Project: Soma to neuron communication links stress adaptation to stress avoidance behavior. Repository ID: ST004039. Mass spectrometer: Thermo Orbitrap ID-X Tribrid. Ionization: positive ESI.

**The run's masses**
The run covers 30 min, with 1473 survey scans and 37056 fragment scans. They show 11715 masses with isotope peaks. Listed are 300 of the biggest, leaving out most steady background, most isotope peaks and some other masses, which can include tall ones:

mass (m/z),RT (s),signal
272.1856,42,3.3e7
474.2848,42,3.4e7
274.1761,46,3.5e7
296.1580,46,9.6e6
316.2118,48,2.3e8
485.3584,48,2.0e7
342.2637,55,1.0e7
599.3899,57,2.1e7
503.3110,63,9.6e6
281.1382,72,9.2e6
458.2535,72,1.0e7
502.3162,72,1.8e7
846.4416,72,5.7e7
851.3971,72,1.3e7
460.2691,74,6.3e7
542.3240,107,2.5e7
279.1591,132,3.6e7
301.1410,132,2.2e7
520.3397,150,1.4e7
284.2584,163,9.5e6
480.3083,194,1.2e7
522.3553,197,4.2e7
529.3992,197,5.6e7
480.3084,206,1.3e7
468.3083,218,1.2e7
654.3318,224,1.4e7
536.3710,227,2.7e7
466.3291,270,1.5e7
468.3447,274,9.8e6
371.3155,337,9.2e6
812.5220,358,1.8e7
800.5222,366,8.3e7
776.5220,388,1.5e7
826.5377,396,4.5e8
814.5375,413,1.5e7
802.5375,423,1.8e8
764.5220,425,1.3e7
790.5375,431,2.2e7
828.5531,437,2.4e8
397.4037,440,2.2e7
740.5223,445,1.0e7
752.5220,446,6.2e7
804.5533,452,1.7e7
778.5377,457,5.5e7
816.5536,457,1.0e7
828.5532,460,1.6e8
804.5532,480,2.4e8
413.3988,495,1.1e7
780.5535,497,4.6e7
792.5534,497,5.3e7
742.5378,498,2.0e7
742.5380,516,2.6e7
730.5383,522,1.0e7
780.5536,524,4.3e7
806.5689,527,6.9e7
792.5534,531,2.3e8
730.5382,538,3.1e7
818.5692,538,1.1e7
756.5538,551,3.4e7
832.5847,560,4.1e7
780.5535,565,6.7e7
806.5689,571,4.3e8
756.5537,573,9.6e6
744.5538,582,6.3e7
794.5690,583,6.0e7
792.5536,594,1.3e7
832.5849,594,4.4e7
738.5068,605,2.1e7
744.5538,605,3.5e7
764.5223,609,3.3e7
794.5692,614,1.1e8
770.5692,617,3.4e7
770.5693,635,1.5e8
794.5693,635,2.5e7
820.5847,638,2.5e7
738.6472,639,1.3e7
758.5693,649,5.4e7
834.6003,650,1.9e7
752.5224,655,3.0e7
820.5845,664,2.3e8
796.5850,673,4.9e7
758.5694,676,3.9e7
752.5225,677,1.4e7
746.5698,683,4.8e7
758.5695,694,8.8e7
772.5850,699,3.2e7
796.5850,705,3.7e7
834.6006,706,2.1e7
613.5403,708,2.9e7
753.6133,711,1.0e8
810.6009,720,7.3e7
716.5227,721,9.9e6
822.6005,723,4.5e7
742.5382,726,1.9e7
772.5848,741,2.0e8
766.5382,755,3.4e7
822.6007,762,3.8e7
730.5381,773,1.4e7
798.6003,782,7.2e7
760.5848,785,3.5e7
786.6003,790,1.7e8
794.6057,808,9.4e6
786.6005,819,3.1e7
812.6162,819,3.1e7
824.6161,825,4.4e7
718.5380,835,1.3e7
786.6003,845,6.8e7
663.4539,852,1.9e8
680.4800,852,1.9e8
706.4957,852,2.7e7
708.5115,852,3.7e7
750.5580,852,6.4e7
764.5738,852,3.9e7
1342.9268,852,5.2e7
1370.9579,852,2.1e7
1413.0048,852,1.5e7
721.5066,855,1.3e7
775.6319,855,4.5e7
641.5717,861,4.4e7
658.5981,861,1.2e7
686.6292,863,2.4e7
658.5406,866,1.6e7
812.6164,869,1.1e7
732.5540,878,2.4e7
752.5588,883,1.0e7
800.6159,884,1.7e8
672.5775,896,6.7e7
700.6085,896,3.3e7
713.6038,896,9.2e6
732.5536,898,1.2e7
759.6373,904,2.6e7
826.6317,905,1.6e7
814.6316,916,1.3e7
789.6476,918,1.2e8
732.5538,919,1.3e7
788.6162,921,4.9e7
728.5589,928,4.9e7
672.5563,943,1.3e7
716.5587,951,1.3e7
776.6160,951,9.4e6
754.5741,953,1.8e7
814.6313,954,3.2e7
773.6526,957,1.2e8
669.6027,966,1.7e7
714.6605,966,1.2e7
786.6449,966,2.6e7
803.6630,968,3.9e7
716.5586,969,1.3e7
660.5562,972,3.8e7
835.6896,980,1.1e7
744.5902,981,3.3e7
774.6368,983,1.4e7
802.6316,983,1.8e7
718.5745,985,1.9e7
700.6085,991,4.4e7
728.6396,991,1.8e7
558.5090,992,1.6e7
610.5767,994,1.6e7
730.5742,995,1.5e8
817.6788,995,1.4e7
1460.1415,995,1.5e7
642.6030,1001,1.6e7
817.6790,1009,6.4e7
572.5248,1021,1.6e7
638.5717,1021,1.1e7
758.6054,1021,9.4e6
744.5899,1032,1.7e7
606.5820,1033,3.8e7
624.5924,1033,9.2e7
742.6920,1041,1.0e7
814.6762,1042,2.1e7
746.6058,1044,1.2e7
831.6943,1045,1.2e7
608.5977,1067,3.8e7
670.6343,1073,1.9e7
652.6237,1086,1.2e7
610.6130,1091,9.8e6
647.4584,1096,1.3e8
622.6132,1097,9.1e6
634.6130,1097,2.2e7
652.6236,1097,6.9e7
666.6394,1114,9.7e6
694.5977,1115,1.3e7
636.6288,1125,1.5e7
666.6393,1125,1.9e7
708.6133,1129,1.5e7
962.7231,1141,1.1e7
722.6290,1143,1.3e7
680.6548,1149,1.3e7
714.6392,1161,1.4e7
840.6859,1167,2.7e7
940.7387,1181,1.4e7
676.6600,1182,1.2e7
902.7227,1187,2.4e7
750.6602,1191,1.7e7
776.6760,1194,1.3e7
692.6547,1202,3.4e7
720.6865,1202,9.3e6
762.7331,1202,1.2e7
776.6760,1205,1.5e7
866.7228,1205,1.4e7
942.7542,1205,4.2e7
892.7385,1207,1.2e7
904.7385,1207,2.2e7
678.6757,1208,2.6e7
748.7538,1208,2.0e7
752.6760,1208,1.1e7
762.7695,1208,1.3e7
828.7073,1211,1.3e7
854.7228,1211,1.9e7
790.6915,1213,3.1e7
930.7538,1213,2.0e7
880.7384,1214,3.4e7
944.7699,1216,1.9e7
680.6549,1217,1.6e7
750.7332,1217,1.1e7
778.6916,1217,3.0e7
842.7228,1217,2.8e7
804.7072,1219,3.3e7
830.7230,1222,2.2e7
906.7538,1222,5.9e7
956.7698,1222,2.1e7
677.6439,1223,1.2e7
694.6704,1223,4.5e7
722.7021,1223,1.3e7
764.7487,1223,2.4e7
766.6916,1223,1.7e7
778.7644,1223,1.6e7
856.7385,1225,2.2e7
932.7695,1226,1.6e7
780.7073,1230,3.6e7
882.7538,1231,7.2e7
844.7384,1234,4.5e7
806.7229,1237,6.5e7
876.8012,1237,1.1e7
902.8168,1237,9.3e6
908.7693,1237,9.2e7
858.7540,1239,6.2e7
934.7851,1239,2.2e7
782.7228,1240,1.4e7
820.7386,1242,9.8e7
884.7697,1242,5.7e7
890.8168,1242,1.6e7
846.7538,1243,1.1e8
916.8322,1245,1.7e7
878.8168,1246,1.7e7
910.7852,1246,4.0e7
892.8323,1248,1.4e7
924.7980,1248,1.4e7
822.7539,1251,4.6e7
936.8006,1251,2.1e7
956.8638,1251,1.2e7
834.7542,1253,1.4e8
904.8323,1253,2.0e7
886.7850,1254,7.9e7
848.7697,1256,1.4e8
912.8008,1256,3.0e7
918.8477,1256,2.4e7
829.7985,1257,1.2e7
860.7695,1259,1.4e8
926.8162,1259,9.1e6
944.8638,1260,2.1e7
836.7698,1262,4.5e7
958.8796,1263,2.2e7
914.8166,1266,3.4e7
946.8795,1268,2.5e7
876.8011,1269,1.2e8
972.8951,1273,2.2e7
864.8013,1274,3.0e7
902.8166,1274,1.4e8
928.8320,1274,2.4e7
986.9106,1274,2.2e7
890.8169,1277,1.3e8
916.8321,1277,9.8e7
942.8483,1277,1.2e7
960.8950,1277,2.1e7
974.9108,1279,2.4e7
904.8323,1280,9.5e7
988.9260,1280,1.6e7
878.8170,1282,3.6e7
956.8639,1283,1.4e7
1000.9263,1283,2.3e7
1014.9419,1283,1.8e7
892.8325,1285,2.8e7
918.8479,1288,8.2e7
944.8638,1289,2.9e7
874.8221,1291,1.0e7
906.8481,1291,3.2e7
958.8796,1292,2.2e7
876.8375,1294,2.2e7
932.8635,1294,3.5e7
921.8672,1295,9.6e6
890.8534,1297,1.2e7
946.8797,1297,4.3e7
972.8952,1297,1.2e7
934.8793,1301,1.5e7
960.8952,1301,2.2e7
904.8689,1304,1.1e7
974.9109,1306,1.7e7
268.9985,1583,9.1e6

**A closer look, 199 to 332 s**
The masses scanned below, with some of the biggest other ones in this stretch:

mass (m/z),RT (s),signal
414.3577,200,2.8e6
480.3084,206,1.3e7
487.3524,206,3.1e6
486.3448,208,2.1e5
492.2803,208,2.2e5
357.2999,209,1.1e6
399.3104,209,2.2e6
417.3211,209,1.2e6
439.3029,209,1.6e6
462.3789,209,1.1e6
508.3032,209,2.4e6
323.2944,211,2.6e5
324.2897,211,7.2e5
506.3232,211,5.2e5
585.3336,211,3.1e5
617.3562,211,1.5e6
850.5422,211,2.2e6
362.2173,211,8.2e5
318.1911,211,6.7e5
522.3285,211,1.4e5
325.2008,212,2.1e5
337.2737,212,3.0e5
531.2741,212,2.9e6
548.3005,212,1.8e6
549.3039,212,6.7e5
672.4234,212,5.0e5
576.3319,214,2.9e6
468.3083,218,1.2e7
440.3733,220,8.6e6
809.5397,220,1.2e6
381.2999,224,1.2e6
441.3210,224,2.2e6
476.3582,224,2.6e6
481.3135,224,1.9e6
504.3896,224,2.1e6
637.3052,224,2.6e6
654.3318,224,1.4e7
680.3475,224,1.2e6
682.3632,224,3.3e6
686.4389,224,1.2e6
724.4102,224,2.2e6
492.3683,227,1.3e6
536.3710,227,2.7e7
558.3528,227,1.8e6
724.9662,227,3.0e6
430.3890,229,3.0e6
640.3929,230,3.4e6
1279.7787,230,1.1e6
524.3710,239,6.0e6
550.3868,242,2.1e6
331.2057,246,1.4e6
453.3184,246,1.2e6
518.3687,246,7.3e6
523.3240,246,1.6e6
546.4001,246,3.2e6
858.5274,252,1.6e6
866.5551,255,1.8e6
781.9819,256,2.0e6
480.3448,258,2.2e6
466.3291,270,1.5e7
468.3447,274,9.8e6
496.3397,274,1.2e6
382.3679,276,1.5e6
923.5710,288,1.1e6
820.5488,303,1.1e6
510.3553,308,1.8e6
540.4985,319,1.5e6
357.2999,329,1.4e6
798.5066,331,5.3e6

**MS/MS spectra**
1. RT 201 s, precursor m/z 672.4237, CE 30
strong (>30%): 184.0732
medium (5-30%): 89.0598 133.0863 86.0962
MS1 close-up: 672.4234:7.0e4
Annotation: Ion C35H63NO9P+, likely [M+H]+ of C35H62NO9P; structure open. Likely class: Glycerophospholipids.
Fragment ions: 86.0962 = C5H12N+ | 184.0732 = C5H15NO4P+

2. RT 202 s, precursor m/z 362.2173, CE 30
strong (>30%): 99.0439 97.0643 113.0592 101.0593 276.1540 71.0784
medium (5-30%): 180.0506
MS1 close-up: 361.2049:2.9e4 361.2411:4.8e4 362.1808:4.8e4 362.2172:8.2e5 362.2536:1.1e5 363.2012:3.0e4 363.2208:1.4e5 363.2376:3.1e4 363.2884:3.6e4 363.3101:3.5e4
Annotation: Composition C17H32NO7+; not identified further.
Fragment ions: 97.0643 = C6H9O+ | 99.0439 = C5H7O2+ | 101.0593 = C5H9O2+ | 113.0592 = C6H9O2+ | 180.0506 = C5H10NO6+

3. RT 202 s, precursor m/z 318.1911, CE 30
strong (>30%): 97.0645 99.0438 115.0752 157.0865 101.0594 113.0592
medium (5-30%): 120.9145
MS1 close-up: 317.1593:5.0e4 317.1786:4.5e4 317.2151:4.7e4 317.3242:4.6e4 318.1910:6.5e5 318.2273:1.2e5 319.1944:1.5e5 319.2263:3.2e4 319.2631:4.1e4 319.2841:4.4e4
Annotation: Ion C15H28NO6+, likely [M+NH4]+ of C15H24O6; structure open.
Fragment ions: 97.0645 = C6H9O+ | 99.0438 = C5H7O2+ | 101.0594 = C5H9O2+ | 113.0592 = C6H9O2+ | 115.0752 = C6H11O2+ | 157.0865 = C8H13O3+

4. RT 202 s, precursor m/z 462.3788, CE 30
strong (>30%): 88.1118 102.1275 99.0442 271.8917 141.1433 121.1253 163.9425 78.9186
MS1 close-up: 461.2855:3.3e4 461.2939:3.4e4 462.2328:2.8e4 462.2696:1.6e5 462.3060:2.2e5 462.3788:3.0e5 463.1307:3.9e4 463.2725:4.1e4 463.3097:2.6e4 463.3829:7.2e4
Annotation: Best ion formula, uncertain: C25H52NO6+. The spectrum may be mixed.
Fragment ions: 88.1118 = C5H14N+ | 99.0442 = C5H7O2+ | 102.1275 = C6H16N+

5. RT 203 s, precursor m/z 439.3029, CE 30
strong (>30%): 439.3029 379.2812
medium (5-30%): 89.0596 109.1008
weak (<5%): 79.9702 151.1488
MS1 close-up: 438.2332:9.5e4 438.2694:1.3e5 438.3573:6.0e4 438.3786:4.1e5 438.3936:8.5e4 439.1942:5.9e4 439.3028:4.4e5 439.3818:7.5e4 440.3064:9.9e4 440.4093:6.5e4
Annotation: Best ion formula, uncertain: C23H44NaO6+.
Fragment ions: 109.1008 = C8H13+ | 151.1488 = C11H19+ | 379.2812 = C21H40NaO4+ loss of C2H4O2 | 439.3029 = C23H44NaO6+ (precursor)
Structure candidates for C23H44O6 [M+Na]+, most likely first: 2-O-[(3r)-3-(acetyloxy)octadecanoyl]-glycerol, CCCCCCCCCCCCCCCC(CC(=O)OC(CO)CO)OC(C)=O, p=0.24 | other, p=0.76

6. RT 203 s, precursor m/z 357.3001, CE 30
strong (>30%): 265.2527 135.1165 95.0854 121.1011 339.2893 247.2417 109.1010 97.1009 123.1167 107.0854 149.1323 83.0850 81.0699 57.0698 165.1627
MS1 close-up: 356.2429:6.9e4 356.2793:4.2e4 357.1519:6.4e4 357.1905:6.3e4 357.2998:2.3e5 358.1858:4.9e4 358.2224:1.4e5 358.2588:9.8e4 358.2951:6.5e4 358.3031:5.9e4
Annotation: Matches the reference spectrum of MG 18:1: C21H40O4, ion [M+H]+. (monoacylglycerol).
Fragment ions: 81.0699 = C6H9+ | 83.0850 = C6H11+ | 95.0854 = C7H11+ | 97.1009 = C7H13+ | 107.0854 = C8H11+ | 109.1010 = C8H13+ | 121.1011 = C9H13+ | 123.1167 = C9H15+ | 135.1165 = C10H15+ | 149.1323 = C11H17+ | 165.1627 = C12H21+ | 247.2417 = C18H31+ | 265.2527 = C18H33O+ loss of C3H8O3 | 339.2893 = C21H39O3+ loss of H2O

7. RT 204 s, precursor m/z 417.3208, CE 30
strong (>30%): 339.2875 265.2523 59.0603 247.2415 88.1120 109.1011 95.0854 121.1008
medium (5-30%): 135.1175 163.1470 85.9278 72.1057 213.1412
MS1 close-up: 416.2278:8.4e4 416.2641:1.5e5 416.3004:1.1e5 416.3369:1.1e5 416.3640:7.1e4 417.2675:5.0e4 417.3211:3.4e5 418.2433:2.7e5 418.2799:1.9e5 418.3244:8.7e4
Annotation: Best ion formula, uncertain: C23H45O6+.

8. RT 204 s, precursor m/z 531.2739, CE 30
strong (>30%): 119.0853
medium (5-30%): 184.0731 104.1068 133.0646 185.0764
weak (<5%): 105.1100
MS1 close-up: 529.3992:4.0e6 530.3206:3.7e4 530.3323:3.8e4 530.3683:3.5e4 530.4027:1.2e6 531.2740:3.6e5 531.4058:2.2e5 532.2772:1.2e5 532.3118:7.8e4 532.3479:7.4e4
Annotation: Low-mass fragments fit 119.0853 C9H11+, 104.1068 C5H14NO+. Commonly read as 104.1068 (choline), though other structures fit. Candidate ion formulas, none certain: C25H43N2O8S+ 0.19.

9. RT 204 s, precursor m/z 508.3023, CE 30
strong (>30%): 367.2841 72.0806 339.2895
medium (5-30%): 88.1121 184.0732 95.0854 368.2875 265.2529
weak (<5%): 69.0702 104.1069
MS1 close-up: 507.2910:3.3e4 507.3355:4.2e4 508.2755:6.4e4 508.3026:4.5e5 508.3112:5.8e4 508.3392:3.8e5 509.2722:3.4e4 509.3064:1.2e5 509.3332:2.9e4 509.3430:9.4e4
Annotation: Best ion formula, uncertain: C24H47NO8P+. A better scan would help confirm this. The spectrum may be mixed.
Fragment ions: 69.0702 = C5H9+ | 72.0806 = C4H10N+ | 88.1121 = C5H14N+ | 95.0854 = C7H11+ | 104.1069 = C5H14NO+ | 184.0732 = C5H15NO4P+ | 265.2529 = C18H33O+ | 339.2895 = C21H39O3+ | 367.2841 = C22H39O4+

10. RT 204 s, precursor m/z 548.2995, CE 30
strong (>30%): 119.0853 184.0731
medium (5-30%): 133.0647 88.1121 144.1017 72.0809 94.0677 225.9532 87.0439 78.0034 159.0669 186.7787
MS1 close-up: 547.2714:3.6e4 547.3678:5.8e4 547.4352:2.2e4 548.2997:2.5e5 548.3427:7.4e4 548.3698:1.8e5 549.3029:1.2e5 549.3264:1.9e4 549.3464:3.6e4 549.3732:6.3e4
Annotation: Low-mass fragments fit 144.1017 C7H14NO2+, 119.0853 C9H11+, 88.1121 C5H14N+, 87.0439 C4H7O2+, 72.0809 C4H10N+. Candidate ion formulas, none certain: C26H47NO9P+ 0.12. The spectrum may be mixed.

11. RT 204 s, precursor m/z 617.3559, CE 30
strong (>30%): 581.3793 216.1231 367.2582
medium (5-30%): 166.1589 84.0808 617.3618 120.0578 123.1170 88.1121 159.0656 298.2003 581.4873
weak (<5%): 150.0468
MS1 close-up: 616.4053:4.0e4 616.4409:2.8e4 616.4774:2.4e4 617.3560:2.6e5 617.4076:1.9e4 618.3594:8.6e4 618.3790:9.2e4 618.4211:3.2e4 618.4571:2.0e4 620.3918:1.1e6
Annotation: Losses from the precursor: HCl to 581.3793. Low-mass fragments fit 166.1589 C11H20N+, 123.1170 C9H15+, 88.1121 C5H14N+, 84.0808 C5H10N+. Commonly read as 84.0808 (lysine or pipecolate immonium), though other structures fit.

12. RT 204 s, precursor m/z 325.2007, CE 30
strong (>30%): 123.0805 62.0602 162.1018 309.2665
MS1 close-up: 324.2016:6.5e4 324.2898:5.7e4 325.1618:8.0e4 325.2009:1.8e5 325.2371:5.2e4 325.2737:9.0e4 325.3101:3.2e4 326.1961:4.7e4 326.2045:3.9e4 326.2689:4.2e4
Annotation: Composition C18H29O5+; not identified further. A better scan would help confirm this. Much of the strong signal is not assigned to this ion. The spectrum may be mixed.

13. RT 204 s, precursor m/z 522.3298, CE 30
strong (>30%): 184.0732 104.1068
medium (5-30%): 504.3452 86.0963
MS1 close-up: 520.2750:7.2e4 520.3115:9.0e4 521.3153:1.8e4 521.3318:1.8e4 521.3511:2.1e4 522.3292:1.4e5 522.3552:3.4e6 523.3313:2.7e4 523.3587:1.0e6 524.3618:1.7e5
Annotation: Low-mass fragments fit 104.1068 C5H14NO+, 86.0963 C5H12N+. Commonly read as 104.1068 (choline), though other structures fit. The spectrum may be mixed.

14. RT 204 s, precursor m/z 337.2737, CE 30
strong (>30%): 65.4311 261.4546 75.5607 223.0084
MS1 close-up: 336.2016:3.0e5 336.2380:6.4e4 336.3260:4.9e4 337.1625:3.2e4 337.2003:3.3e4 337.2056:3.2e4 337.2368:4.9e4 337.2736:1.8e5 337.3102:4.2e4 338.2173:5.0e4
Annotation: Best ion formula, uncertain: C21H37O3+. A better scan would help confirm this. Much of the strong signal is not assigned to this ion. The spectrum may be mixed.

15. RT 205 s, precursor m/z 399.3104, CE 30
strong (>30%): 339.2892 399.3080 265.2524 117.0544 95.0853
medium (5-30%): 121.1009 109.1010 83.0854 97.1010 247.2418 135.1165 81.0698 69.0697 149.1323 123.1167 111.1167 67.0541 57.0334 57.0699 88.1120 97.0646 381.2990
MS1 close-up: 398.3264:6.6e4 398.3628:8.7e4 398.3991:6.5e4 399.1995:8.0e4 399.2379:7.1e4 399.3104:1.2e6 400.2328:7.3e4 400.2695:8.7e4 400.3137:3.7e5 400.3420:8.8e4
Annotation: Best ion formula, uncertain: C23H43O5+.
Fragment ions: 57.0334 = C3H5O+ | 57.0699 = C4H9+ | 67.0541 = C5H7+ | 69.0697 = C5H9+ | 81.0698 = C6H9+ | 83.0854 = C6H11+ | 95.0853 = C7H11+ | 97.0646 = C6H9O+ | 97.1010 = C7H13+ | 109.1010 = C8H13+ | 111.1167 = C8H15+ | 117.0544 = C5H9O3+ | 121.1009 = C9H13+ | 123.1167 = C9H15+ | 135.1165 = C10H15+ | 149.1323 = C11H17+ | 247.2418 = C18H31+ | 265.2524 = C18H33O+ | 339.2892 = C21H39O3+ loss of C2H4O2 | 381.2990 = C23H41O4+ loss of H2O | 399.3080 = C23H43O5+ (precursor)

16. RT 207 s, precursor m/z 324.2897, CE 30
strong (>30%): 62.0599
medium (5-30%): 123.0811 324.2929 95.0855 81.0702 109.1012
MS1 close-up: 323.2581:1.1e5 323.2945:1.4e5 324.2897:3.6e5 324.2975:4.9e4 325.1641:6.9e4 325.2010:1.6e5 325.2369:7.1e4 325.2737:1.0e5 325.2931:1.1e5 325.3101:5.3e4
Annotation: Lipid: NAE 18:2 (C20H37NO2, [M+H]+). The chain is known only by its carbons and double bonds.
Fragment ions: 62.0599 = C2H8NO+ | 81.0702 = C6H9+ | 95.0855 = C7H11+ | 109.1012 = C8H13+ | 123.0811 = C8H11O+ | 324.2929 = C20H38NO2+ (precursor)

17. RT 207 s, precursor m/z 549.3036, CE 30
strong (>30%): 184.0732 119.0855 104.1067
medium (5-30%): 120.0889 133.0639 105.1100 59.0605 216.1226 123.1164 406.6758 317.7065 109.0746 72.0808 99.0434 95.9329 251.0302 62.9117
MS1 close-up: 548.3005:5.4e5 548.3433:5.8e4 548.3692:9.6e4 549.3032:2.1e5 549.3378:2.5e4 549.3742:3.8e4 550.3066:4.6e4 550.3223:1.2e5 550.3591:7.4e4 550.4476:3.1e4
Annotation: Low-mass fragments fit 123.1164 C9H15+, 119.0855 C9H11+, 104.1067 C5H14NO+, 72.0808 C4H10N+, 59.0605 C2H7N2+. Commonly read as 104.1067 (choline), though other structures fit. Candidate ion formulas, none certain: C24H46N4O8P+ 0.43.

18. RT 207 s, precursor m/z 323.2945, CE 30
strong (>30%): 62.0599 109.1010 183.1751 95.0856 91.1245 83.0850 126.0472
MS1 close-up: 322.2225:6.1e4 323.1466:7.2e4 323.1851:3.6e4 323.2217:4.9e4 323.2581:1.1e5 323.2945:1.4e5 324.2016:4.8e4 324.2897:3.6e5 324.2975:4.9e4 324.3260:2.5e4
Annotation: Best ion formula, uncertain: C21H39O2+. The spectrum may be mixed.

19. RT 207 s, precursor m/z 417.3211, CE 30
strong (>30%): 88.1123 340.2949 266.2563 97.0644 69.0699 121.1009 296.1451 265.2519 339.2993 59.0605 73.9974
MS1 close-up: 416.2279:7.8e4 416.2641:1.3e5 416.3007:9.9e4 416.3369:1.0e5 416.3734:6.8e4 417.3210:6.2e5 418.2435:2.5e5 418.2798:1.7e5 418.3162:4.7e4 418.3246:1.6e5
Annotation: Best ion formula, uncertain: C23H45O6+. A better scan would help confirm this. Much of the strong signal is not assigned to this ion.

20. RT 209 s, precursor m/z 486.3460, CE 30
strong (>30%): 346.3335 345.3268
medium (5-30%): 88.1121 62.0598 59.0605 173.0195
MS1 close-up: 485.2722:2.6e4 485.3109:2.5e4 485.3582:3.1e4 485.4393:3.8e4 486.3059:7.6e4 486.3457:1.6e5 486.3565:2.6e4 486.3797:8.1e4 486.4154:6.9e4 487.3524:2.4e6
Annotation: Losses from the precursor: C2H8NO4P to 345.3268. Low-mass fragments fit 88.1121 C5H14N+, 62.0598 C2H8NO+, 59.0605 C2H7N2+. The spectrum may be mixed.

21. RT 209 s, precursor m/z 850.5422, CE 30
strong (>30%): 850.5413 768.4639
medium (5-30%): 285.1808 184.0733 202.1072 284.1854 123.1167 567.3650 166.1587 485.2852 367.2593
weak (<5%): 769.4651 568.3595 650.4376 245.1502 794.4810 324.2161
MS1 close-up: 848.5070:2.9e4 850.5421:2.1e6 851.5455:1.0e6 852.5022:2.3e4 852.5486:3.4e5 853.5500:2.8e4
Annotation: Low-mass fragments fit 166.1587 C11H20N+, 123.1167 C9H15+.

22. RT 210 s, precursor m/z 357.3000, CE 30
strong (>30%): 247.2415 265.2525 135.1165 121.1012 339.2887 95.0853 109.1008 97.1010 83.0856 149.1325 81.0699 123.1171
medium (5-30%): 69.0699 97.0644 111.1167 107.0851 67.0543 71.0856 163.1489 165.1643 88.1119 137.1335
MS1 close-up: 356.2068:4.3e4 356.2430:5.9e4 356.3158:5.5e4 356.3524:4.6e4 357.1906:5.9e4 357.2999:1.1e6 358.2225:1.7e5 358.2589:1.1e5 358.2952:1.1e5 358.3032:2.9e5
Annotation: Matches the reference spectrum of MG 18:1: C21H40O4, ion [M+H]+. Class: monoacylglycerol.
Fragment ions: 81.0699 = C6H9+ | 83.0856 = C6H11+ | 95.0853 = C7H11+ | 97.0644 = C6H9O+ | 97.1010 = C7H13+ | 107.0851 = C8H11+ | 109.1008 = C8H13+ | 111.1167 = C8H15+ | 121.1012 = C9H13+ | 123.1171 = C9H15+ | 135.1165 = C10H15+ | 149.1325 = C11H17+ | 165.1643 = C12H21+ | 247.2415 = C18H31+ | 265.2525 = C18H33O+ loss of C3H8O3 | 339.2887 = C21H39O3+ loss of H2O

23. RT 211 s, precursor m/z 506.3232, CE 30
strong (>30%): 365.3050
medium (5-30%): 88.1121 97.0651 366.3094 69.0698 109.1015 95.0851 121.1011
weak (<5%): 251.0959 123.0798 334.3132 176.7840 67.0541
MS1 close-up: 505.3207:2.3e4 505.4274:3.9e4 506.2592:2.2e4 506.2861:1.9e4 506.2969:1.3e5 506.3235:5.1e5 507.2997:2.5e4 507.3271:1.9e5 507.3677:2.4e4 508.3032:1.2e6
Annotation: Level 3: LPE 20:2 | C25H48NO7P | [M+H]+.
Fragment ions: 67.0541 = C5H7+ | 69.0698 = C5H9+ | 88.1121 = C5H14N+ | 95.0851 = C7H11+ | 97.0651 = C6H9O+ | 109.1015 = C8H13+ | 121.1011 = C9H13+ | 123.0798 = C8H11O+ | 365.3050 = C23H41O3+

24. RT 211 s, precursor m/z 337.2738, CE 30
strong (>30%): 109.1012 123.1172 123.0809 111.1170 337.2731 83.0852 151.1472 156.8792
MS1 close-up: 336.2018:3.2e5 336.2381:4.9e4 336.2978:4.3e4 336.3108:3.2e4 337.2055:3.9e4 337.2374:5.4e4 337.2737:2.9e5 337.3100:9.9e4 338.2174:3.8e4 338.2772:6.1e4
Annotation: Composition C21H37O3+; not identified further. May be an in-source fragment.
Fragment ions: 83.0852 = C6H11+ | 109.1012 = C8H13+ | 111.1170 = C8H15+ | 123.0809 = C8H11O+ | 123.1172 = C9H15+ | 151.1472 = C11H19+ | 337.2731 = C21H37O3+ (precursor)

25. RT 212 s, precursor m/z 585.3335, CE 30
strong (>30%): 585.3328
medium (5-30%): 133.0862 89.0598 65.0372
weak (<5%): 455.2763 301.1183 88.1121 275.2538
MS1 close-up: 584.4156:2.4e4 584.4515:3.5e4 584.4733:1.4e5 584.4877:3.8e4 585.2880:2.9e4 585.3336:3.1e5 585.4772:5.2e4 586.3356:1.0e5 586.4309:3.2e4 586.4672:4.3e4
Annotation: Low-mass fragments fit 133.0862 C6H13O3+, 89.0598 C4H9O2+, 88.1121 C5H14N+. Commonly read as 133.0862 (polyethylene glycol unit), 89.0598 (polyethylene glycol unit), though other structures fit.

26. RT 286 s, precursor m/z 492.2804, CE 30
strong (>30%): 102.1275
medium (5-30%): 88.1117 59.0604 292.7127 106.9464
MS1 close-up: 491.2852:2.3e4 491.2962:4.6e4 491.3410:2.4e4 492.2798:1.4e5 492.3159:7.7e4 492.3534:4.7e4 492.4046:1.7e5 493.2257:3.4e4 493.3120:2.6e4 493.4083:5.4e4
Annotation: Low-mass fragments fit 102.1275 C6H16N+, 88.1117 C5H14N+, 59.0604 C2H7N2+. The spectrum may be mixed.

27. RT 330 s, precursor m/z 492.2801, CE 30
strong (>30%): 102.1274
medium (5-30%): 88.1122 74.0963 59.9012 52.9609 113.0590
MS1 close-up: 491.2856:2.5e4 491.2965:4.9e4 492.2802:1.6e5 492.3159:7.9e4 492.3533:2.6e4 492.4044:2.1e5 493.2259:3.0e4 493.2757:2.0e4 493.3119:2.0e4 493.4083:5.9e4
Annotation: Low-mass fragments fit 102.1274 C6H16N+, 88.1122 C5H14N+, 74.0963 C4H12N+. Candidate ion formulas, none certain: C23H42NO10+ 0.42. The spectrum may be mixed.

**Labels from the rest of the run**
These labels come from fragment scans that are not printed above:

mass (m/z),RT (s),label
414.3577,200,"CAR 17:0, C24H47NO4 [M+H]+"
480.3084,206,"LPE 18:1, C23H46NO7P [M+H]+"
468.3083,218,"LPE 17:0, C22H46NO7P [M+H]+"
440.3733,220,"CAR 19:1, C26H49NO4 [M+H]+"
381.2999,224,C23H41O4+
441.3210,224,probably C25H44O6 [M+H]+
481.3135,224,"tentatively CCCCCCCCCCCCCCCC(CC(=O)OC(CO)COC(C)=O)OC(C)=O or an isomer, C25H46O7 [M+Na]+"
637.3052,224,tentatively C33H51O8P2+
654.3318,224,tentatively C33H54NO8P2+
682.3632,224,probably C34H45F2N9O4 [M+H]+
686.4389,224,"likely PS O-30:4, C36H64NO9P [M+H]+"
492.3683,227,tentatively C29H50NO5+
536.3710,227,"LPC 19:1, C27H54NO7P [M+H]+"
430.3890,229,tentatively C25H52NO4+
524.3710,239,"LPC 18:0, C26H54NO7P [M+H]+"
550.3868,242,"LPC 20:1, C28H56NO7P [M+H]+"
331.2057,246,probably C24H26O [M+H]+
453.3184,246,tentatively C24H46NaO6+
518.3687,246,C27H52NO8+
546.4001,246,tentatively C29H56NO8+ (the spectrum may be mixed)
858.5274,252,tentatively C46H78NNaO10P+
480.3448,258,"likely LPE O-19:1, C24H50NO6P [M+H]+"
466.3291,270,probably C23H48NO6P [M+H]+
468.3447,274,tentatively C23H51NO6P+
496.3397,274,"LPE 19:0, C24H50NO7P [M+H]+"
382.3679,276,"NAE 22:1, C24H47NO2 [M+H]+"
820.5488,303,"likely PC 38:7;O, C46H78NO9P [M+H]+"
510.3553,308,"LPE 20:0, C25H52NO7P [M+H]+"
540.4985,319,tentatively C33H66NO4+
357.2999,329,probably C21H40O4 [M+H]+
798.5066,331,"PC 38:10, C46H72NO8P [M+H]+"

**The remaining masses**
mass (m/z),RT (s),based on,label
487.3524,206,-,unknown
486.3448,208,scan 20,unknown
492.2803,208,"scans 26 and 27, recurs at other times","unknown (perhaps background, or a peak's tail)"
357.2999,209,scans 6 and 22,"putatively MG 18:1, C21H40O4 [M+H]+"
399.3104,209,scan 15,tentatively C23H43O5+
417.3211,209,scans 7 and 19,tentatively C23H45O6+
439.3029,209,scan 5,tentatively C23H44NaO6+
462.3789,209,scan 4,tentatively C25H52NO6+ (the spectrum may be mixed)
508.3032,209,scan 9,tentatively C24H47NO8P+ (the spectrum may be mixed)
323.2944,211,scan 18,tentatively C21H39O2+ (the spectrum may be mixed)
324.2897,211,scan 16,"NAE 18:2, C20H37NO2 [M+H]+"
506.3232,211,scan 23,"LPE 20:2, C25H48NO7P [M+H]+"
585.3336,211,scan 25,unknown
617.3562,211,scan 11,unknown
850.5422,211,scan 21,unknown
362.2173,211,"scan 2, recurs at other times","C17H32NO7+ (perhaps background, or a peak's tail)"
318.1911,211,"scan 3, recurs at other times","probably C15H24O6 [M+NH4]+ (perhaps background, or a peak's tail)"
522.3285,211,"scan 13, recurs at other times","unknown (perhaps background, or a peak's tail)"
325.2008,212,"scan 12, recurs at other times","probably C18H29O5+ (the spectrum may be mixed) (perhaps background, or a peak's tail)"
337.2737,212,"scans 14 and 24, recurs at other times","tentatively C21H37O3+ (the spectrum may be mixed) (perhaps background, or a peak's tail)"
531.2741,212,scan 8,unknown
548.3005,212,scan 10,unknown
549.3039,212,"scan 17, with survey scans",probably an isotope peak of 548.3005
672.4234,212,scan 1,probably C35H62NO9P [M+H]+
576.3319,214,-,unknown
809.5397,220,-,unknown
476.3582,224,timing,probably [M+NH4]+ of the molecule that gives 481.3135 (C25H46O7)
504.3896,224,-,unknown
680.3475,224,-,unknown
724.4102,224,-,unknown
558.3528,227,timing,probably [M+Na]+ of the molecule that gives 536.3710 (LPC 19:1)
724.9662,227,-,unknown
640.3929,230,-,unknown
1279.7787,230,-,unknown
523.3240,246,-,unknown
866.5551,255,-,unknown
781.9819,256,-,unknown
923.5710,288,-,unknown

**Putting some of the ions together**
- At 224 s, 2 masses probably come from one molecule, tentatively CCCCCCCCCCCCCCCC(CC(=O)OC(CO)COC(C)=O)OC(C)=O or an isomer (C25H46O7): 481.3135 [M+Na]+ and 476.3582 [M+NH4]+.
- At 227 s, 2 masses probably come from one molecule, LPC 19:1 (C27H54NO7P): 536.3710 [M+H]+ and 558.3528 [M+Na]+.